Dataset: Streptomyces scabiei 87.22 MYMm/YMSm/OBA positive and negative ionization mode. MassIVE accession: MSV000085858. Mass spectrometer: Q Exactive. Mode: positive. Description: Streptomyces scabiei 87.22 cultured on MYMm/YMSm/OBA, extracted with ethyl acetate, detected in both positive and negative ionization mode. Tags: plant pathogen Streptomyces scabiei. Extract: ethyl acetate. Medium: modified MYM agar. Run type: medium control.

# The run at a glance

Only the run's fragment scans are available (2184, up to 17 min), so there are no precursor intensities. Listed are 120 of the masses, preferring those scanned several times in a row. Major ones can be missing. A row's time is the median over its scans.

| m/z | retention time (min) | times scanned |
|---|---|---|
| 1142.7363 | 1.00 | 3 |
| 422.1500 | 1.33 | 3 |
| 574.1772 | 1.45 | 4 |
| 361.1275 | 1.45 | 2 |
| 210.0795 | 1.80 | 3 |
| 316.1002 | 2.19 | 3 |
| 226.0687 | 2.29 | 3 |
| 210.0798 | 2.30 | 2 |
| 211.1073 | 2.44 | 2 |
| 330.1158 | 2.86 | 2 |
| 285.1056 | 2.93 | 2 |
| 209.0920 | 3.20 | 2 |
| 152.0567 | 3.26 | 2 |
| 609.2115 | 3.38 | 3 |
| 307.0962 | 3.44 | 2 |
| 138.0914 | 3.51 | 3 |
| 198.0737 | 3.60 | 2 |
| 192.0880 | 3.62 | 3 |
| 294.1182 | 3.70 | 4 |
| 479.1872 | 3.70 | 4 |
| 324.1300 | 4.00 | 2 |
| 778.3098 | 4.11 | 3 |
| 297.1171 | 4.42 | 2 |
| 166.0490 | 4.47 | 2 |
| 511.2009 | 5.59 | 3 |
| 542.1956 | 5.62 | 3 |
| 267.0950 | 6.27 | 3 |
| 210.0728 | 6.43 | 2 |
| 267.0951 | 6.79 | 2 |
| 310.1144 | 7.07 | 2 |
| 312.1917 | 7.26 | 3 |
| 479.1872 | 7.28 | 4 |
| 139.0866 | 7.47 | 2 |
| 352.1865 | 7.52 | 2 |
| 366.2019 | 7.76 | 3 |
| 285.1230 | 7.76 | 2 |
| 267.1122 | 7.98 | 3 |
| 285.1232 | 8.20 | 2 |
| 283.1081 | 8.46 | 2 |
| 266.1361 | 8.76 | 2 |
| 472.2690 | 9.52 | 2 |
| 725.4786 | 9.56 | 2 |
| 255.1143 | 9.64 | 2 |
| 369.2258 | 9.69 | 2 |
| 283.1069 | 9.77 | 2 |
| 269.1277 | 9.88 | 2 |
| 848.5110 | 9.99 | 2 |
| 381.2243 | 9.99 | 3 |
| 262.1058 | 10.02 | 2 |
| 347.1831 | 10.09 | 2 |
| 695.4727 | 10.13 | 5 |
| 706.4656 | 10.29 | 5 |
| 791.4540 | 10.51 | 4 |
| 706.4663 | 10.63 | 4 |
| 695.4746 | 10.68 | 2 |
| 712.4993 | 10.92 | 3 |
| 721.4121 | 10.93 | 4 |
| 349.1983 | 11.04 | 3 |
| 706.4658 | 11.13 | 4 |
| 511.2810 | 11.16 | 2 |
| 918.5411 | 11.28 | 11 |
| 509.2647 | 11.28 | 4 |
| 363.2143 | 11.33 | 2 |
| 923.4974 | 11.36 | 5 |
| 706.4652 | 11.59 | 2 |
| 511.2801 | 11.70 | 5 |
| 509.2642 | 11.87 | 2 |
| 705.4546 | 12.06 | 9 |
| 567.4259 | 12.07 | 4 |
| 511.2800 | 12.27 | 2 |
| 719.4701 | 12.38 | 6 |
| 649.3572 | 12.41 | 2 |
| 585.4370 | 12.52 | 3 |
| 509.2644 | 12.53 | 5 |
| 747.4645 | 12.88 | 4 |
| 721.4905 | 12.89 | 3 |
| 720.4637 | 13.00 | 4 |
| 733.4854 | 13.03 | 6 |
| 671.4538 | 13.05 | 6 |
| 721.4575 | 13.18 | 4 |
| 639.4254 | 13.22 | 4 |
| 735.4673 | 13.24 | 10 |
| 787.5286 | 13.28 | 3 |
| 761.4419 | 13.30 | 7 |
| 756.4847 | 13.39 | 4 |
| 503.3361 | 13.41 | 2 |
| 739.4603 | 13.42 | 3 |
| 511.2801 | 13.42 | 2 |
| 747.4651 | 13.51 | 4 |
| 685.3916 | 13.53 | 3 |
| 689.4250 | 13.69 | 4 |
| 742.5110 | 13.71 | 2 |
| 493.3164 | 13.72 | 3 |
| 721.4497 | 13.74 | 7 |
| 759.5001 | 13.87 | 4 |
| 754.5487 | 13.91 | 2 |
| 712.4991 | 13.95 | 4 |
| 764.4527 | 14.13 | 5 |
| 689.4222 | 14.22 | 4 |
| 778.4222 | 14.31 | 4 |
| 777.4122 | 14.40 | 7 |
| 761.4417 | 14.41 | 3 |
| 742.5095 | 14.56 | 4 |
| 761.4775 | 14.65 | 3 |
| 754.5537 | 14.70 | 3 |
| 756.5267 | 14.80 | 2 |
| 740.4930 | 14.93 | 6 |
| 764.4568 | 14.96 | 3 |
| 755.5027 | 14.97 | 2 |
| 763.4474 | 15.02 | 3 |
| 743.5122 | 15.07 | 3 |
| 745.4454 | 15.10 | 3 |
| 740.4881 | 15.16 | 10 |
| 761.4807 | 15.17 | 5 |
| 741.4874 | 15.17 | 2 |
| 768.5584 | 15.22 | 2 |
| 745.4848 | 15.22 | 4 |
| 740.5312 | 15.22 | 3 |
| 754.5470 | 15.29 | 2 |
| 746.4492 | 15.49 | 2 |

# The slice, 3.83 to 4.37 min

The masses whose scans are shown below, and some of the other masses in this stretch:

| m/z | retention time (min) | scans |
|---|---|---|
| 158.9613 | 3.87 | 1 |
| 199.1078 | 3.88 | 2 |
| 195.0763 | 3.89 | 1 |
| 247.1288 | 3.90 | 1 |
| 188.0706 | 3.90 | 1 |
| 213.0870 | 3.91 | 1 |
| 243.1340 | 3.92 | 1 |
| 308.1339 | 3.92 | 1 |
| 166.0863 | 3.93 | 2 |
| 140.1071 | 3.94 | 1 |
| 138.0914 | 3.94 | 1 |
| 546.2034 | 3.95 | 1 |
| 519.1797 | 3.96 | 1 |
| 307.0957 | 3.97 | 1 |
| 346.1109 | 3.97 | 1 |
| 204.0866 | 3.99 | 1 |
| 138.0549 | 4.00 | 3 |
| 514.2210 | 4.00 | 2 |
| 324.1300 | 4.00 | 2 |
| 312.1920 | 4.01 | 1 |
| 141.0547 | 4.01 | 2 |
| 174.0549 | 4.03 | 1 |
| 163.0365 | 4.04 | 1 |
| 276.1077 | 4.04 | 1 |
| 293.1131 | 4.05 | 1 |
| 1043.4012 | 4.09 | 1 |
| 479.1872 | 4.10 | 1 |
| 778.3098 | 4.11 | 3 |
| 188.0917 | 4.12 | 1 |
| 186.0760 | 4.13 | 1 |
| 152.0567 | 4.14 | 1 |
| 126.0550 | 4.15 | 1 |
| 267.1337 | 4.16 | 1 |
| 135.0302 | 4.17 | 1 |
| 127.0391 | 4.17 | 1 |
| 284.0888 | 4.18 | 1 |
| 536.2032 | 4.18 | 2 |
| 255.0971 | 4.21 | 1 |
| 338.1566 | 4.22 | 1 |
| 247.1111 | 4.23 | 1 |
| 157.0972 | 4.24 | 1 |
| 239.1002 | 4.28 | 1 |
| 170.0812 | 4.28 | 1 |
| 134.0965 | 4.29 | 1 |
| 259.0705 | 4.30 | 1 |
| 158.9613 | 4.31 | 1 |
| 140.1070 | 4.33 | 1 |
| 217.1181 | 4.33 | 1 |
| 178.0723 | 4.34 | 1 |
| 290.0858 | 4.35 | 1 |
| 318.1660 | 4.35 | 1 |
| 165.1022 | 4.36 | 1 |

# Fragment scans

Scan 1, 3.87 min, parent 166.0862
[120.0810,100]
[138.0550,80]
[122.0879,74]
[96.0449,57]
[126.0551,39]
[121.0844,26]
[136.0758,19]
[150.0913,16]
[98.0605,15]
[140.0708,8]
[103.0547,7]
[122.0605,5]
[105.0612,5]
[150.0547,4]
Composition C9H12NO2+; not identified further.
Peaks:
- m/z 96.0449 C5H6NO+ (loss of C4H6O)
- m/z 98.0605 C5H8NO+ (loss of C4H4O)
- m/z 103.0547 C8H7+ (loss of CH5NO2)
- m/z 120.0810 C8H10N+ (loss of CH2O2)
- m/z 122.0605 C7H8NO+ (loss of C2H4O)
- m/z 126.0551 C6H8NO2+ (loss of C3H4)
- m/z 136.0758 C8H10NO+ (loss of CH2O)
- m/z 138.0550 C7H8NO2+ (loss of C2H4)
- m/z 140.0708 C7H10NO2+ (loss of C2H2)
- m/z 150.0547 C8H8NO2+ (loss of CH4)

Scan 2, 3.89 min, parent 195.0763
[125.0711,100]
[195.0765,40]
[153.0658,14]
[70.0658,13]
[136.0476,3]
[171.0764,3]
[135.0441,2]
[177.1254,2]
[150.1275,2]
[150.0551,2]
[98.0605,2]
Composition C9H11N2O3+; not identified further.
Peaks:
- m/z 70.0658 C4H8N+ (loss of C5H3NO3)
- m/z 125.0711 C6H9N2O+ (loss of C3H2O2)
- m/z 153.0658 C7H9N2O2+ (loss of C2H2O)
- m/z 195.0765 precursor

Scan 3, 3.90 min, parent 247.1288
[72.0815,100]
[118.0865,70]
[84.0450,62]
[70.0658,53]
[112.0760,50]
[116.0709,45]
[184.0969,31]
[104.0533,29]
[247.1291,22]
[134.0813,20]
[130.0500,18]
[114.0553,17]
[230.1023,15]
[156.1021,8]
Ion C10H19N2O5+, likely [M+H]+ of C10H18N2O5; structure open.
Chance of each structure for C10H18N2O5 [M+H]+:
- gamma-glutamylvaline, CC(C)C(NC(=O)CCC(N)C(=O)O)C(=O)O (23%)
- 2-amino-5-[[(1S)-1-carboxybutyl]amino]-5-oxopentanoic acid, CCCC(NC(=O)CCC(N)C(=O)O)C(=O)O (17%)
- something else (60%)
Peaks:
- m/z 70.0658 C4H8N+ (loss of C6H11NO5)
- m/z 72.0815 C4H10N+ (loss of C6H9NO5)
- m/z 84.0450 C4H6NO+ (loss of C6H13NO4)
- m/z 112.0760 C6H10NO+ (loss of C4H9NO4)
- m/z 114.0553 C5H8NO2+ (loss of C5H11NO3)
- m/z 116.0709 C5H10NO2+ (loss of C5H9NO3)
- m/z 118.0865 C5H12NO2+ (loss of C5H7NO3)
- m/z 130.0500 C5H8NO3+ (loss of C5H11NO2)
- m/z 134.0813 C5H12NO3+ (loss of C5H7NO2)
- m/z 156.1021 C8H14NO2+ (loss of C2H5NO3)
- m/z 184.0969 C9H14NO3+ (loss of CH5NO2)
- m/z 230.1023 C10H16NO5+ (loss of NH3)
- m/z 247.1291 precursor

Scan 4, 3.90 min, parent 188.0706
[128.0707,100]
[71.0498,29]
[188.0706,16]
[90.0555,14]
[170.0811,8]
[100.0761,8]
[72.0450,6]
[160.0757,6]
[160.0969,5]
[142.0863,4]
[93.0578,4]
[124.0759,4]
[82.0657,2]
Composition C11H10NO2+; not identified further.

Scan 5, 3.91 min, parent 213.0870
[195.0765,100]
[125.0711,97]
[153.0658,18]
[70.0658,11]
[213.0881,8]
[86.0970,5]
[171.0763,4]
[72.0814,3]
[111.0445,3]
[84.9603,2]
Tentatively O=C(O)CC1NC(=O)C2CCCN2C1=O or a related isomer (C9H12N2O4, [M+H]+). Class: Carboxylic acids and derivatives.
Peaks:
- m/z 70.0658 C4H8N+ (loss of C5H5NO4)
- m/z 125.0711 C6H9N2O+ (loss of C3H4O3)
- m/z 153.0658 C7H9N2O2+ (loss of C2H4O2)
- m/z 195.0765 C9H11N2O3+ (loss of H2O)
- m/z 213.0881 precursor

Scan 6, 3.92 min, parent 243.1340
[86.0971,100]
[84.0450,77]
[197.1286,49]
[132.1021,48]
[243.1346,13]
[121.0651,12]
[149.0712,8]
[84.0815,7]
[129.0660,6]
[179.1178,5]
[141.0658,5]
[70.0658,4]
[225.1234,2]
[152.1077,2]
Ion C11H19N2O4+, likely [M+H]+ of C11H18N2O4; structure open. Class: Carboxylic acids and derivatives.
Chance of each structure for C11H18N2O4 [M+H]+:
- 3-(5-butan-2-yl-3,6-dioxopiperazin-2-yl)propanoic acid, CCC(C)C1NC(=O)C(CCC(=O)O)NC1=O (4%)
- PyroglutamylIsoleucine, CCC(C)C(NC(=O)C1CCC(=O)N1)C(=O)O (4%)
- Pyroglutamylleucine, CC(C)CC(NC(=O)C1CCC(=O)N1)C(=O)O (4%)
- something else (88%)
Peaks:
- m/z 70.0658 C4H8N+ (loss of C7H11NO4)
- m/z 84.0450 C4H6NO+ (loss of C7H13NO3)
- m/z 84.0815 C5H10N+ (loss of C6H9NO4)
- m/z 86.0971 C5H12N+ (loss of C6H7NO4)
- m/z 121.0651 C8H9O+ (loss of C3H10N2O3)
- m/z 129.0660 C5H9N2O2+ (loss of C6H10O2)
- m/z 132.1021 C6H14NO2+ (loss of C5H5NO2)
- m/z 141.0658 C6H9N2O2+ (loss of C5H10O2)
- m/z 149.0712 C8H9N2O+
- m/z 179.1178 C10H15N2O+ (loss of CH2O2 + H2O)
- m/z 197.1286 C10H17N2O2+ (loss of CH2O2)
- m/z 243.1346 precursor

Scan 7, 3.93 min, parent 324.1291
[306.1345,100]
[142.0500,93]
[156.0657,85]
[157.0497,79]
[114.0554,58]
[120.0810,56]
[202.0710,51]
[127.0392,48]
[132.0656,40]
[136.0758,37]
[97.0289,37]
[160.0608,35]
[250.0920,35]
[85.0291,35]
Best ion formula, uncertain: C12H22NO9+.
Peaks:
- m/z 85.0291 C4H5O2+
- m/z 97.0289 C5H5O2+
- m/z 114.0554 C5H8NO2+
- m/z 120.0810 C8H10N+
- m/z 127.0392 C6H7O3+ (loss of C6H15NO6)
- m/z 132.0656 C5H10NO3+ (loss of C7H12O6)
- m/z 136.0758 C8H10NO+
- m/z 142.0500 C6H8NO3+ (loss of C6H14O6)
- m/z 156.0657 C7H10NO3+ (loss of C5H12O6)
- m/z 157.0497 C7H9O4+ (loss of C5H13NO5)
- m/z 160.0608 C6H10NO4+ (loss of C6H12O5)
- m/z 202.0710 C8H12NO5+ (loss of C4H10O4)
- m/z 250.0920 C9H16NO7+ (loss of C3H6O2)

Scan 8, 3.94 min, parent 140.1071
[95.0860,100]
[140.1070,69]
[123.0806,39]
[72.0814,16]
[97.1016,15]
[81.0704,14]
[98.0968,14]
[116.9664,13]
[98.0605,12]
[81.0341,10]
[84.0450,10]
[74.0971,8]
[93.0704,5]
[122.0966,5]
Composition C8H14NO+; not identified further.
Peaks:
- m/z 72.0814 C4H10N+ (loss of C4H4O)
- m/z 74.0971 C4H12N+ (loss of C4H2O)
- m/z 81.0341 C5H5O+ (loss of C3H9N)
- m/z 81.0704 C6H9+ (loss of C2H5NO)
- m/z 84.0450 C4H6NO+ (loss of C4H8)
- m/z 93.0704 C7H9+ (loss of CH5NO)
- m/z 95.0860 C7H11+ (loss of CH3NO)
- m/z 97.1016 C7H13+ (loss of HNCO)
- m/z 98.0605 C5H8NO+ (loss of C3H6)
- m/z 98.0968 C6H12N+ (loss of C2H2O)
- m/z 122.0966 C8H12N+ (loss of H2O)
- m/z 123.0806 C8H11O+ (loss of NH3)
- m/z 140.1070 precursor

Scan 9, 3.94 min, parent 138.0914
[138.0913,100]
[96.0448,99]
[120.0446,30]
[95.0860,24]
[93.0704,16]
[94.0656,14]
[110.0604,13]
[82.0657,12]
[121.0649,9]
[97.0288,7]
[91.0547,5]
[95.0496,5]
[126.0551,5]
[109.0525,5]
Composition C8H12NO+; not identified further.
Peaks:
- m/z 82.0657 C5H8N+ (loss of C3H4O)
- m/z 91.0547 C7H7+ (loss of CH5NO)
- m/z 93.0704 C7H9+ (loss of CH3NO)
- m/z 94.0656 C6H8N+ (loss of C2H4O)
- m/z 95.0496 C6H7O+ (loss of C2H5N)
- m/z 95.0860 C7H11+ (loss of HNCO)
- m/z 96.0448 C5H6NO+ (loss of C3H6)
- m/z 110.0604 C6H8NO+ (loss of C2H4)
- m/z 121.0649 C8H9O+ (loss of NH3)
- m/z 138.0913 precursor

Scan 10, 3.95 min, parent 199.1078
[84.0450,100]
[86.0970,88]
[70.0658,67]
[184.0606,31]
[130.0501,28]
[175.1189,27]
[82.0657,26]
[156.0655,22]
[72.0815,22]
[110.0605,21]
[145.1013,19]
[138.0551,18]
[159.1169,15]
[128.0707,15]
Composition C9H15N2O3+; not identified further.
Peaks:
- m/z 70.0658 C4H8N+ (loss of C5H7NO3)
- m/z 72.0815 C4H10N+ (loss of C5H5NO3)
- m/z 82.0657 C5H8N+ (loss of C4H7NO3)
- m/z 84.0450 C4H6NO+ (loss of C5H9NO2)
- m/z 86.0970 C5H12N+ (loss of C4H3NO3)
- m/z 110.0605 C6H8NO+ (loss of C3H7NO2)
- m/z 128.0707 C6H10NO2+ (loss of C3H5NO)
- m/z 130.0501 C5H8NO3+ (loss of C4H7N)
- m/z 138.0551 C7H8NO2+ (loss of C2H7NO)
- m/z 156.0655 C7H10NO3+ (loss of C2H5N)

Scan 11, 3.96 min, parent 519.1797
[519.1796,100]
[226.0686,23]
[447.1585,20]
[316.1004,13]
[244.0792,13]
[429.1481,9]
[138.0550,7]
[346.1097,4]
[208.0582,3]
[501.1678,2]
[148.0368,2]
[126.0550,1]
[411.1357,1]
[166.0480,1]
[M+Na]+ of C19H32N2O13; best candidate, uncertain: (NAG)(NAM)-None, CC(=O)NC1C(OC2C(CO)OC(O)C(NC(C)=O)C2OC(C)C(=O)O)OC(CO)C(O)C1O.
Chance of each structure for C19H32N2O13 [M+Na]+:
- (NAG)(NAM)-None, CC(=O)NC1C(OC2C(CO)OC(O)C(NC(C)=O)C2OC(C)C(=O)O)OC(CO)C(O)C1O (64%)
- CC(=O)NC(C=O)C(OC(C)C(=O)O)C(OC1OC(CO)C(O)C(O)C1NC(C)=O)C(O)CO (10%)
- beta-MurNAc-(1->4)-GlcpNAc, CC(=O)NC1C(O)OC(CO)C(OC2OC(CO)C(O)C(OC(C)C(=O)O)C2NC(C)=O)C1O (3%)
- something else (23%)
Peaks:
- m/z 126.0550 C6H8NO2+
- m/z 138.0550 C7H8NO2+
- m/z 148.0368 C6H7NNaO2+
- m/z 166.0480 C6H9NNaO3+
- m/z 208.0582 C8H11NNaO4+
- m/z 226.0686 C8H13NNaO5+
- m/z 244.0792 C8H15NNaO6+
- m/z 316.1004 C11H19NNaO8+
- m/z 429.1481 C16H26N2NaO10+ (loss of C3H6O3)
- m/z 447.1585 C16H28N2NaO11+ (loss of C3H4O2)
- m/z 519.1796 precursor

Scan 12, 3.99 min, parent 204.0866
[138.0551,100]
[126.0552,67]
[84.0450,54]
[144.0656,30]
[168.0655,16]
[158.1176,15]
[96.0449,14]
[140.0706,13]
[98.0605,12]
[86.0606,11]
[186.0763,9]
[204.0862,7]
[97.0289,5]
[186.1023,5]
Composition C8H14NO5+; not identified further.
Peaks:
- m/z 84.0450 C4H6NO+ (loss of C4H8O4)
- m/z 86.0606 C4H8NO+ (loss of C4H6O4)
- m/z 96.0449 C5H6NO+ (loss of C3H8O4)
- m/z 97.0289 C5H5O2+ (loss of C3H9NO3)
- m/z 98.0605 C5H8NO+ (loss of C3H6O4)
- m/z 126.0552 C6H8NO2+ (loss of C2H6O3)
- m/z 138.0551 C7H8NO2+
- m/z 140.0706 C7H10NO2+ (loss of CH2O2 + H2O)
- m/z 144.0656 C6H10NO3+ (loss of C2H4O2)
- m/z 168.0655 C8H10NO3+ (loss of 2 H2O)
- m/z 186.0763 C8H12NO4+ (loss of H2O)
- m/z 204.0862 precursor

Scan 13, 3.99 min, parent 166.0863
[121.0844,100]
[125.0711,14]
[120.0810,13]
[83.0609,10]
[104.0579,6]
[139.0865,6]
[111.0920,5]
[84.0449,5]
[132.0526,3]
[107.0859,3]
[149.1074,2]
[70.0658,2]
Ion C9H12NO2+, likely [M+H]+ of C9H11NO2; structure open. Much of the strong signal is not assigned to this ion.

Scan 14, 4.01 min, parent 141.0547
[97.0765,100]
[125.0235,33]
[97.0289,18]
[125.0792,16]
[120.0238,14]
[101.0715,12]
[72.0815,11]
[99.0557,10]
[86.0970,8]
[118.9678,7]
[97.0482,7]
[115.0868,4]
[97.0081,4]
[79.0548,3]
Composition C7H9O3+; not identified further. A better scan would help confirm this. Much of the strong signal is not assigned to this ion.

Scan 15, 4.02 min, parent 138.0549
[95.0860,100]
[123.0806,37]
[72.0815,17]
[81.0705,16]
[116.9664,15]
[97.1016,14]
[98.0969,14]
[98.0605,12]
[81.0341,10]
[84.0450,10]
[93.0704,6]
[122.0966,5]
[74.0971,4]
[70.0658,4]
Best ion formula, uncertain: C7H8NO2+. May be an in-source fragment. Much of the strong signal is not assigned to this ion.

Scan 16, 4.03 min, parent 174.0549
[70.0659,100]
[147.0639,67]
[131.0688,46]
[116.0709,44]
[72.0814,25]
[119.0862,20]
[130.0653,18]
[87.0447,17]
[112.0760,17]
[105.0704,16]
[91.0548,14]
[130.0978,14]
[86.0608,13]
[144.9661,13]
Best ion formula, uncertain: C10H8NO2+. Much of the strong signal is not assigned to this ion.

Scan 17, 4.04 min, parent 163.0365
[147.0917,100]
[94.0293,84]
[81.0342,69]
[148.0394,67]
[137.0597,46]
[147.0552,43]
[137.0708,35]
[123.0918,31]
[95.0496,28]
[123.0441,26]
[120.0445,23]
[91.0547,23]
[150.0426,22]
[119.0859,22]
Composition C7H8NaO3+; not identified further. Another ion of the same compound would help confirm this. Much of the strong signal is not assigned to this ion.

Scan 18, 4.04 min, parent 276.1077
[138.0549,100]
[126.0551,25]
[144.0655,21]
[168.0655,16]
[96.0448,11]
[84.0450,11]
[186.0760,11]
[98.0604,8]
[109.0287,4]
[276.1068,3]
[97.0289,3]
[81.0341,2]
Composition C11H18NO7+; not identified further. Class: Organooxygen compounds.
Peaks:
- m/z 84.0450 C4H6NO+ (loss of C7H12O6)
- m/z 96.0448 C5H6NO+ (loss of C6H12O6)
- m/z 98.0604 C5H8NO+ (loss of C6H10O6)
- m/z 126.0551 C6H8NO2+ (loss of C5H10O5)
- m/z 138.0549 C7H8NO2+ (loss of C4H10O5)
- m/z 144.0655 C6H10NO3+ (loss of C5H8O4)
- m/z 168.0655 C8H10NO3+ (loss of C3H8O4)
- m/z 186.0760 C8H12NO4+ (loss of C3H6O3)
- m/z 276.1068 precursor

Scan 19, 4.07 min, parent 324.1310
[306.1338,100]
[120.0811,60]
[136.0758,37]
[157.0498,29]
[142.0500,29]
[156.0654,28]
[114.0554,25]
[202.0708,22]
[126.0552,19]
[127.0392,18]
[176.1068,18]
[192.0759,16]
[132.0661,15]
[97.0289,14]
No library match. Formula: undetermined. Low-mass fragments fit 157.0498 C7H9O4+, 156.0654 C7H10NO3+, 142.0500 C6H8NO3+, 136.0758 C8H10NO+, 132.0661 C5H10NO3+, 127.0392 C6H7O3+, 126.0552 C6H8NO2+, 120.0811 C8H10N+, 114.0554 C5H8NO2+, 97.0289 C5H5O2+. Possible markers: 136.0758 (tyrosine immonium), 120.0811 (phenylalanine immonium).

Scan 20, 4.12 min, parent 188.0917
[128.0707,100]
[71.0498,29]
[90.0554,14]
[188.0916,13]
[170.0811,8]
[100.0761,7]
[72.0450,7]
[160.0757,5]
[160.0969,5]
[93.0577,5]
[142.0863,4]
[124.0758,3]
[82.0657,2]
Ion C8H14NO4+, likely [M+H]+ of C8H13NO4; structure open.
Peaks:
- m/z 71.0498 C4H7O+ (loss of C4H7NO3)
- m/z 72.0450 C3H6NO+ (loss of C5H8O3)
- m/z 90.0554 C3H8NO2+ (loss of C5H6O2)
- m/z 100.0761 C5H10NO+ (loss of C3H4O3)
- m/z 128.0707 C6H10NO2+ (loss of C2H4O2)
- m/z 160.0969 C7H14NO3+ (loss of CO)
- m/z 170.0811 C8H12NO3+ (loss of H2O)
- m/z 188.0916 precursor

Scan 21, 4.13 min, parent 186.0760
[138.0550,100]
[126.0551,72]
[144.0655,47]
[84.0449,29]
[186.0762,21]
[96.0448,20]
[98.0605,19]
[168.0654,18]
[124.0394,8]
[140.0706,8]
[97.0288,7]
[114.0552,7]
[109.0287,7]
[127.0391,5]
Composition C8H12NO4+; not identified further.
Peaks:
- m/z 84.0449 C4H6NO+ (loss of C4H6O3)
- m/z 96.0448 C5H6NO+ (loss of C3H6O3)
- m/z 97.0288 C5H5O2+ (loss of C3H7NO2)
- m/z 98.0605 C5H8NO+ (loss of C3H4O3)
- m/z 109.0287 C6H5O2+ (loss of C2H7NO2)
- m/z 114.0552 C5H8NO2+ (loss of C3H4O2)
- m/z 124.0394 C6H6NO2+ (loss of C2H6O2)
- m/z 126.0551 C6H8NO2+ (loss of C2H4O2)
- m/z 127.0391 C6H7O3+ (loss of C2H5NO)
- m/z 138.0550 C7H8NO2+ (loss of CH4O2)
- m/z 140.0706 C7H10NO2+ (loss of CH2O2)
- m/z 144.0655 C6H10NO3+ (loss of C2H2O)
- m/z 168.0654 C8H10NO3+ (loss of H2O)
- m/z 186.0762 precursor

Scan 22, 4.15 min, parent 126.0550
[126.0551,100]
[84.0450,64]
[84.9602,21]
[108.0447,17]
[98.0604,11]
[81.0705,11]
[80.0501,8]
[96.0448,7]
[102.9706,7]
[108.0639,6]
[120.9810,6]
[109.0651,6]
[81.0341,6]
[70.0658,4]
Composition C6H8NO2+; not identified further. May be an in-source fragment.
Peaks:
- m/z 70.0658 C4H8N+ (loss of C2O2)
- m/z 80.0501 C5H6N+ (loss of CH2O2)
- m/z 81.0341 C5H5O+ (loss of CH3NO)
- m/z 84.0450 C4H6NO+ (loss of C2H2O)
- m/z 96.0448 C5H6NO+ (loss of CH2O)
- m/z 98.0604 C5H8NO+ (loss of CO)
- m/z 108.0447 C6H6NO+ (loss of H2O)
- m/z 126.0551 precursor

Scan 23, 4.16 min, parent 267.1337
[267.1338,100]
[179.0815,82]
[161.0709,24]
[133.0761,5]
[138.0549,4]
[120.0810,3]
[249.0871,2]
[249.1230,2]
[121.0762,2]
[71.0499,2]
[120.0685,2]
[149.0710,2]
Best ion formula, uncertain: C13H19N2O4+.
Peaks:
- m/z 133.0761 C8H9N2+ (loss of C5H10O4)
- m/z 138.0549 C7H8NO2+ (loss of C6H11NO2)
- m/z 161.0709 C9H9N2O+ (loss of C4H10O3)
- m/z 179.0815 C9H11N2O2+ (loss of C4H8O2)
- m/z 267.1338 precursor

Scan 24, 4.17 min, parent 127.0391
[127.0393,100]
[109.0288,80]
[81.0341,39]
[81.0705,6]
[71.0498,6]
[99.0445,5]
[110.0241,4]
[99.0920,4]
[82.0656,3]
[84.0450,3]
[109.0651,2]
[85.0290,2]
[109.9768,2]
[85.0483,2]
Composition C6H7O3+; not identified further.
Peaks:
- m/z 71.0498 C4H7O+ (loss of C2O2)
- m/z 81.0341 C5H5O+ (loss of CH2O2)
- m/z 99.0445 C5H7O2+ (loss of CO)
- m/z 109.0288 C6H5O2+ (loss of H2O)
- m/z 127.0393 precursor

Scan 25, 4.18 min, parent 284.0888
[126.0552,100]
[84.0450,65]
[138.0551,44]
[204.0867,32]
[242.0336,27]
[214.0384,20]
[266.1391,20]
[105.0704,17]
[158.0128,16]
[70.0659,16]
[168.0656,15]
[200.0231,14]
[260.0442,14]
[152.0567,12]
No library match. Formula candidates: C9H19NO7P+, score 0.27. Low-mass fragments fit 168.0656 C8H10NO3+, 138.0551 C7H8NO2+, 126.0552 C6H8NO2+, 105.0704 C8H9+, 84.0450 C4H6NO+. Possible markers: 84.0450 (glutamate or glutamine fragment).

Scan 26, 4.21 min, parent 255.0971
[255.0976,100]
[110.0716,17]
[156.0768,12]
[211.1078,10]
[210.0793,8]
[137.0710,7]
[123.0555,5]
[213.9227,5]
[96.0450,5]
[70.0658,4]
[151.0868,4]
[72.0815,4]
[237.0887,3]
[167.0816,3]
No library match. Formula: undetermined. Mass differences fit CO2 to 211.1078, C5H8O4 to 123.0555. Low-mass fragments fit 167.0816 C8H11N2O2+, 151.0868 C8H11N2O+, 137.0710 C7H9N2O+, 123.0555 C6H7N2O+, 110.0716 C5H8N3+, 96.0450 C5H6NO+. Possible markers: 110.0716 (histidine immonium).

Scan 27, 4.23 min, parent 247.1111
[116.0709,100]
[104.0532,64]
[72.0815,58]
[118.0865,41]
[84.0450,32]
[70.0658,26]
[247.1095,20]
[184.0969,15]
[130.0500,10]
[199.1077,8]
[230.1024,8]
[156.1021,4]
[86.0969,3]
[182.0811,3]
Tentatively Methionylproline, CSCCC(N)C(=O)N1CCCC1C(=O)O or a related isomer (C10H18N2O3S, [M+H]+).
Peaks:
- m/z 70.0658 C4H8N+ (loss of C6H11NO3S)
- m/z 72.0815 C4H10N+ (loss of C6H9NO3S)
- m/z 84.0450 C4H6NO+ (loss of C6H13NO2S)
- m/z 104.0532 C4H10NS+ (loss of C6H9NO3)
- m/z 116.0709 C5H10NO2+ (loss of C5H9NOS)
- m/z 118.0865 C5H12NO2+ (loss of C5H7NOS)
- m/z 130.0500 C5H8NO3+ (loss of C5H11NS)
- m/z 184.0969 C9H14NO3+ (loss of CH5NS)
- m/z 199.1077 C9H15N2O3+ (loss of CH4S)
- m/z 247.1095 precursor

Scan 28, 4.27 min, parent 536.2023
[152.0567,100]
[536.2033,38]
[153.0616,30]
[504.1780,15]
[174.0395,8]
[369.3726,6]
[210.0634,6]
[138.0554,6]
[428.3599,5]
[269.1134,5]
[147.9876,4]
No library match. Formula: undetermined. Mass differences fit CH4O to 504.1780. Low-mass fragments fit 138.0554 C7H8NO2+.

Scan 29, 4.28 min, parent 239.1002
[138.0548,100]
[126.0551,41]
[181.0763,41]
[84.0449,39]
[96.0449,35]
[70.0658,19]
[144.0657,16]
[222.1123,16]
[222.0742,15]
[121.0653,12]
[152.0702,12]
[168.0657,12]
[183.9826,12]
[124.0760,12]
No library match. Formula: undetermined. Mass differences fit NH3 to 222.0742. Low-mass fragments fit 144.0657 C6H10NO3+, 126.0551 C6H8NO2+, 124.0760 C7H10NO+, 96.0449 C5H6NO+, 84.0449 C4H6NO+. Possible markers: 84.0449 (glutamate or glutamine fragment).

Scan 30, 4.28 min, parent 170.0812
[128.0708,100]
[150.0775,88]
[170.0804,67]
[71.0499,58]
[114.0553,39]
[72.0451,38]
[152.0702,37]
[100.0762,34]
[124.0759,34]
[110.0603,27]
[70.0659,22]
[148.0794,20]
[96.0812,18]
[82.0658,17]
Ion C8H12NO3+, likely [M+H]+ of C8H11NO3; structure open.
Peaks:
- m/z 70.0659 C4H8N+ (loss of C4H4O3)
- m/z 71.0499 C4H7O+ (loss of C4H5NO2)
- m/z 72.0451 C3H6NO+ (loss of C5H6O2)
- m/z 82.0658 C5H8N+ (loss of C3H4O3)
- m/z 96.0812 C6H10N+ (loss of C2H2O3)
- m/z 100.0762 C5H10NO+ (loss of C3H2O2)
- m/z 110.0603 C6H8NO+ (loss of C2H4O2)
- m/z 114.0553 C5H8NO2+ (loss of C3H4O)
- m/z 124.0759 C7H10NO+ (loss of CH2O2)
- m/z 128.0708 C6H10NO2+ (loss of C2H2O)
- m/z 152.0702 C8H10NO2+ (loss of H2O)
- m/z 170.0804 precursor

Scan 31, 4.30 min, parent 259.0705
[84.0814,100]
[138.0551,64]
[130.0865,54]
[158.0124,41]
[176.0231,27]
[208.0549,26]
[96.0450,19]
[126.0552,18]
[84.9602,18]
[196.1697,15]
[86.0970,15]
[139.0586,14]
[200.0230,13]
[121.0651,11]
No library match. Formula: undetermined. Low-mass fragments fit 138.0551 C7H8NO2+, 126.0552 C6H8NO2+, 121.0651 C8H9O+, 96.0450 C5H6NO+, 84.0814 C5H10N+. Possible markers: 84.0814 (lysine or pipecolate immonium).

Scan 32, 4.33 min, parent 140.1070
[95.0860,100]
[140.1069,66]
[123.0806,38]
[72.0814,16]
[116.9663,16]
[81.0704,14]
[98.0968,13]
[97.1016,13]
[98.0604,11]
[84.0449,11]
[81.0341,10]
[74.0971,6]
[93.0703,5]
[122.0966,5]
Composition C8H14NO+; not identified further.
Peaks:
- m/z 72.0814 C4H10N+ (loss of C4H4O)
- m/z 74.0971 C4H12N+ (loss of C4H2O)
- m/z 81.0341 C5H5O+ (loss of C3H9N)
- m/z 81.0704 C6H9+ (loss of C2H5NO)
- m/z 84.0449 C4H6NO+ (loss of C4H8)
- m/z 93.0703 C7H9+ (loss of CH5NO)
- m/z 95.0860 C7H11+ (loss of CH3NO)
- m/z 97.1016 C7H13+ (loss of HNCO)
- m/z 98.0604 C5H8NO+ (loss of C3H6)
- m/z 98.0968 C6H12N+ (loss of C2H2O)
- m/z 122.0966 C8H12N+ (loss of H2O)
- m/z 123.0806 C8H11O+ (loss of NH3)
- m/z 140.1069 precursor

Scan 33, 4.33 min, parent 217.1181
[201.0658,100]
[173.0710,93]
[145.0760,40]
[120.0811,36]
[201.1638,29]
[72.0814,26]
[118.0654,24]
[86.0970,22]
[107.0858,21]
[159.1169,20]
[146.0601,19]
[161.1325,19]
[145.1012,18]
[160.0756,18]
Best ion formula, uncertain: C9H17N2O4+. Much of the strong signal is not assigned to this ion.

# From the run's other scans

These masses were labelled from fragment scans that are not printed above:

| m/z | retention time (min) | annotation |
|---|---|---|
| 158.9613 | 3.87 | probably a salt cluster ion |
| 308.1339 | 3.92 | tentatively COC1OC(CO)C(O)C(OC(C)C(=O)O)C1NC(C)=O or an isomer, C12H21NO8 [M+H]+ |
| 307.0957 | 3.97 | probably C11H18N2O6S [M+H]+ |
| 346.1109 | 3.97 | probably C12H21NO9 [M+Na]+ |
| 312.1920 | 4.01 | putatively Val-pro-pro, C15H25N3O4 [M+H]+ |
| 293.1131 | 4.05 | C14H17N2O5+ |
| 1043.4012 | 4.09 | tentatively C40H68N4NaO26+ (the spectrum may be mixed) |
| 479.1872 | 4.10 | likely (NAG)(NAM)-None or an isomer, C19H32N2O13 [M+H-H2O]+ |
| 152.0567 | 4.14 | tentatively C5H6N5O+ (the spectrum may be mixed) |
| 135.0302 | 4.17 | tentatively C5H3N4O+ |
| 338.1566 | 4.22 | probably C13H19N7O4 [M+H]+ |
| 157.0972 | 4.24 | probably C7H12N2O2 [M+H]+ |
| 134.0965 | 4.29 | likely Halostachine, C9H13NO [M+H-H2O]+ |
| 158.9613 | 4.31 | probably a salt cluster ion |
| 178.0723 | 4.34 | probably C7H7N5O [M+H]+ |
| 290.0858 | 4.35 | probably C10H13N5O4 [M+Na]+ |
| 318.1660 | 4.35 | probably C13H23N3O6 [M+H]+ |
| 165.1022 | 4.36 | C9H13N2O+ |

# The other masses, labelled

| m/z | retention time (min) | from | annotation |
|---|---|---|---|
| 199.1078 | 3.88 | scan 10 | C9H15N2O3+ |
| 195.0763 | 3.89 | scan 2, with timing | probably [M+H-H2O]+ of the molecule that gives 213.0870 (tentatively O=C(O)CC1NC(=O)C2CCCN2C1=O or an isomer) |
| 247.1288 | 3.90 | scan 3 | probably C10H18N2O5 [M+H]+ |
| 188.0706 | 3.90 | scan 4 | probably C11H10NO2+ |
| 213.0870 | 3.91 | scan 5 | tentatively O=C(O)CC1NC(=O)C2CCCN2C1=O or an isomer, C9H12N2O4 [M+H]+ |
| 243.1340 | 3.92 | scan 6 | probably C11H18N2O4 [M+H]+ |
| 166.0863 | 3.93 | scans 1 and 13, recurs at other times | probably C9H11NO2 [M+H]+ (the spectrum may be mixed) (perhaps background, or a peak's tail) |
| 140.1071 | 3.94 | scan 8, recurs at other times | C8H14NO+ (perhaps background, or a peak's tail) |
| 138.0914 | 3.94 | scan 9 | C8H12NO+ |
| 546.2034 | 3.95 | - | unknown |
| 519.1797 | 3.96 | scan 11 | tentatively (NAG)(NAM)-None, C19H32N2O13 [M+Na]+ |
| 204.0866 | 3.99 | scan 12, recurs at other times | C8H14NO5+ (perhaps background, or a peak's tail) |
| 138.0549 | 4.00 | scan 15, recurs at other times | tentatively C7H8NO2+ (the spectrum may be mixed) (perhaps background, or a peak's tail) |
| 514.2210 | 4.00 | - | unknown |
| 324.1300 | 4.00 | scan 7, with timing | probably [M+H]+ of the molecule that gives 346.1109 (C12H21NO9) |
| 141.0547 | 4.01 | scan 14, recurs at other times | probably C7H9O3+ (the spectrum may be mixed) (perhaps background, or a peak's tail) |
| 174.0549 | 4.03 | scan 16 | tentatively C10H8NO2+ (the spectrum may be mixed) |
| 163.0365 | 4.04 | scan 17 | probably C7H8NaO3+ (the spectrum may be mixed) |
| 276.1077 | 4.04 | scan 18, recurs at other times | C11H18NO7+ (perhaps background, or a peak's tail) |
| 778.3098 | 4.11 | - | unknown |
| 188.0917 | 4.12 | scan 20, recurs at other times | probably C8H13NO4 [M+H]+ (perhaps background, or a peak's tail) |
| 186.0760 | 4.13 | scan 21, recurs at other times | C8H12NO4+ (perhaps background, or a peak's tail) |
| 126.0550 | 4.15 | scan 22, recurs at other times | C6H8NO2+ (perhaps background, or a peak's tail) |
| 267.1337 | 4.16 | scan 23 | tentatively C13H19N2O4+ |
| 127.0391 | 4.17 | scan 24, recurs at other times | C6H7O3+ (perhaps background, or a peak's tail) |
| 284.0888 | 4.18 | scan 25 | unknown |
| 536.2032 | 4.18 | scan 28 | unknown |
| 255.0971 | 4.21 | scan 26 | unknown |
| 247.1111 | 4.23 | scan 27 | tentatively Methionylproline or an isomer, C10H18N2O3S [M+H]+ |
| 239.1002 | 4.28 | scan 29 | unknown |
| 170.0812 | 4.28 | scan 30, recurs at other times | probably C8H11NO3 [M+H]+ (perhaps background, or a peak's tail) |
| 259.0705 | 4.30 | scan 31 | unknown |
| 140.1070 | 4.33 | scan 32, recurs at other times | C8H14NO+ (perhaps background, or a peak's tail) |
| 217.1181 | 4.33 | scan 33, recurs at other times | tentatively C9H17N2O4+ (the spectrum may be mixed) (perhaps background, or a peak's tail) |

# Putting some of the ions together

- At 3.91 min, 2 masses probably come from one molecule, tentatively O=C(O)CC1NC(=O)C2CCCN2C1=O or an isomer (C9H12N2O4): 213.0870 [M+H]+ and 195.0763 [M+H-H2O]+.
- At 3.97 min, 2 masses probably come from one molecule, C12H21NO9: 346.1109 [M+Na]+ and 324.1300 [M+H]+.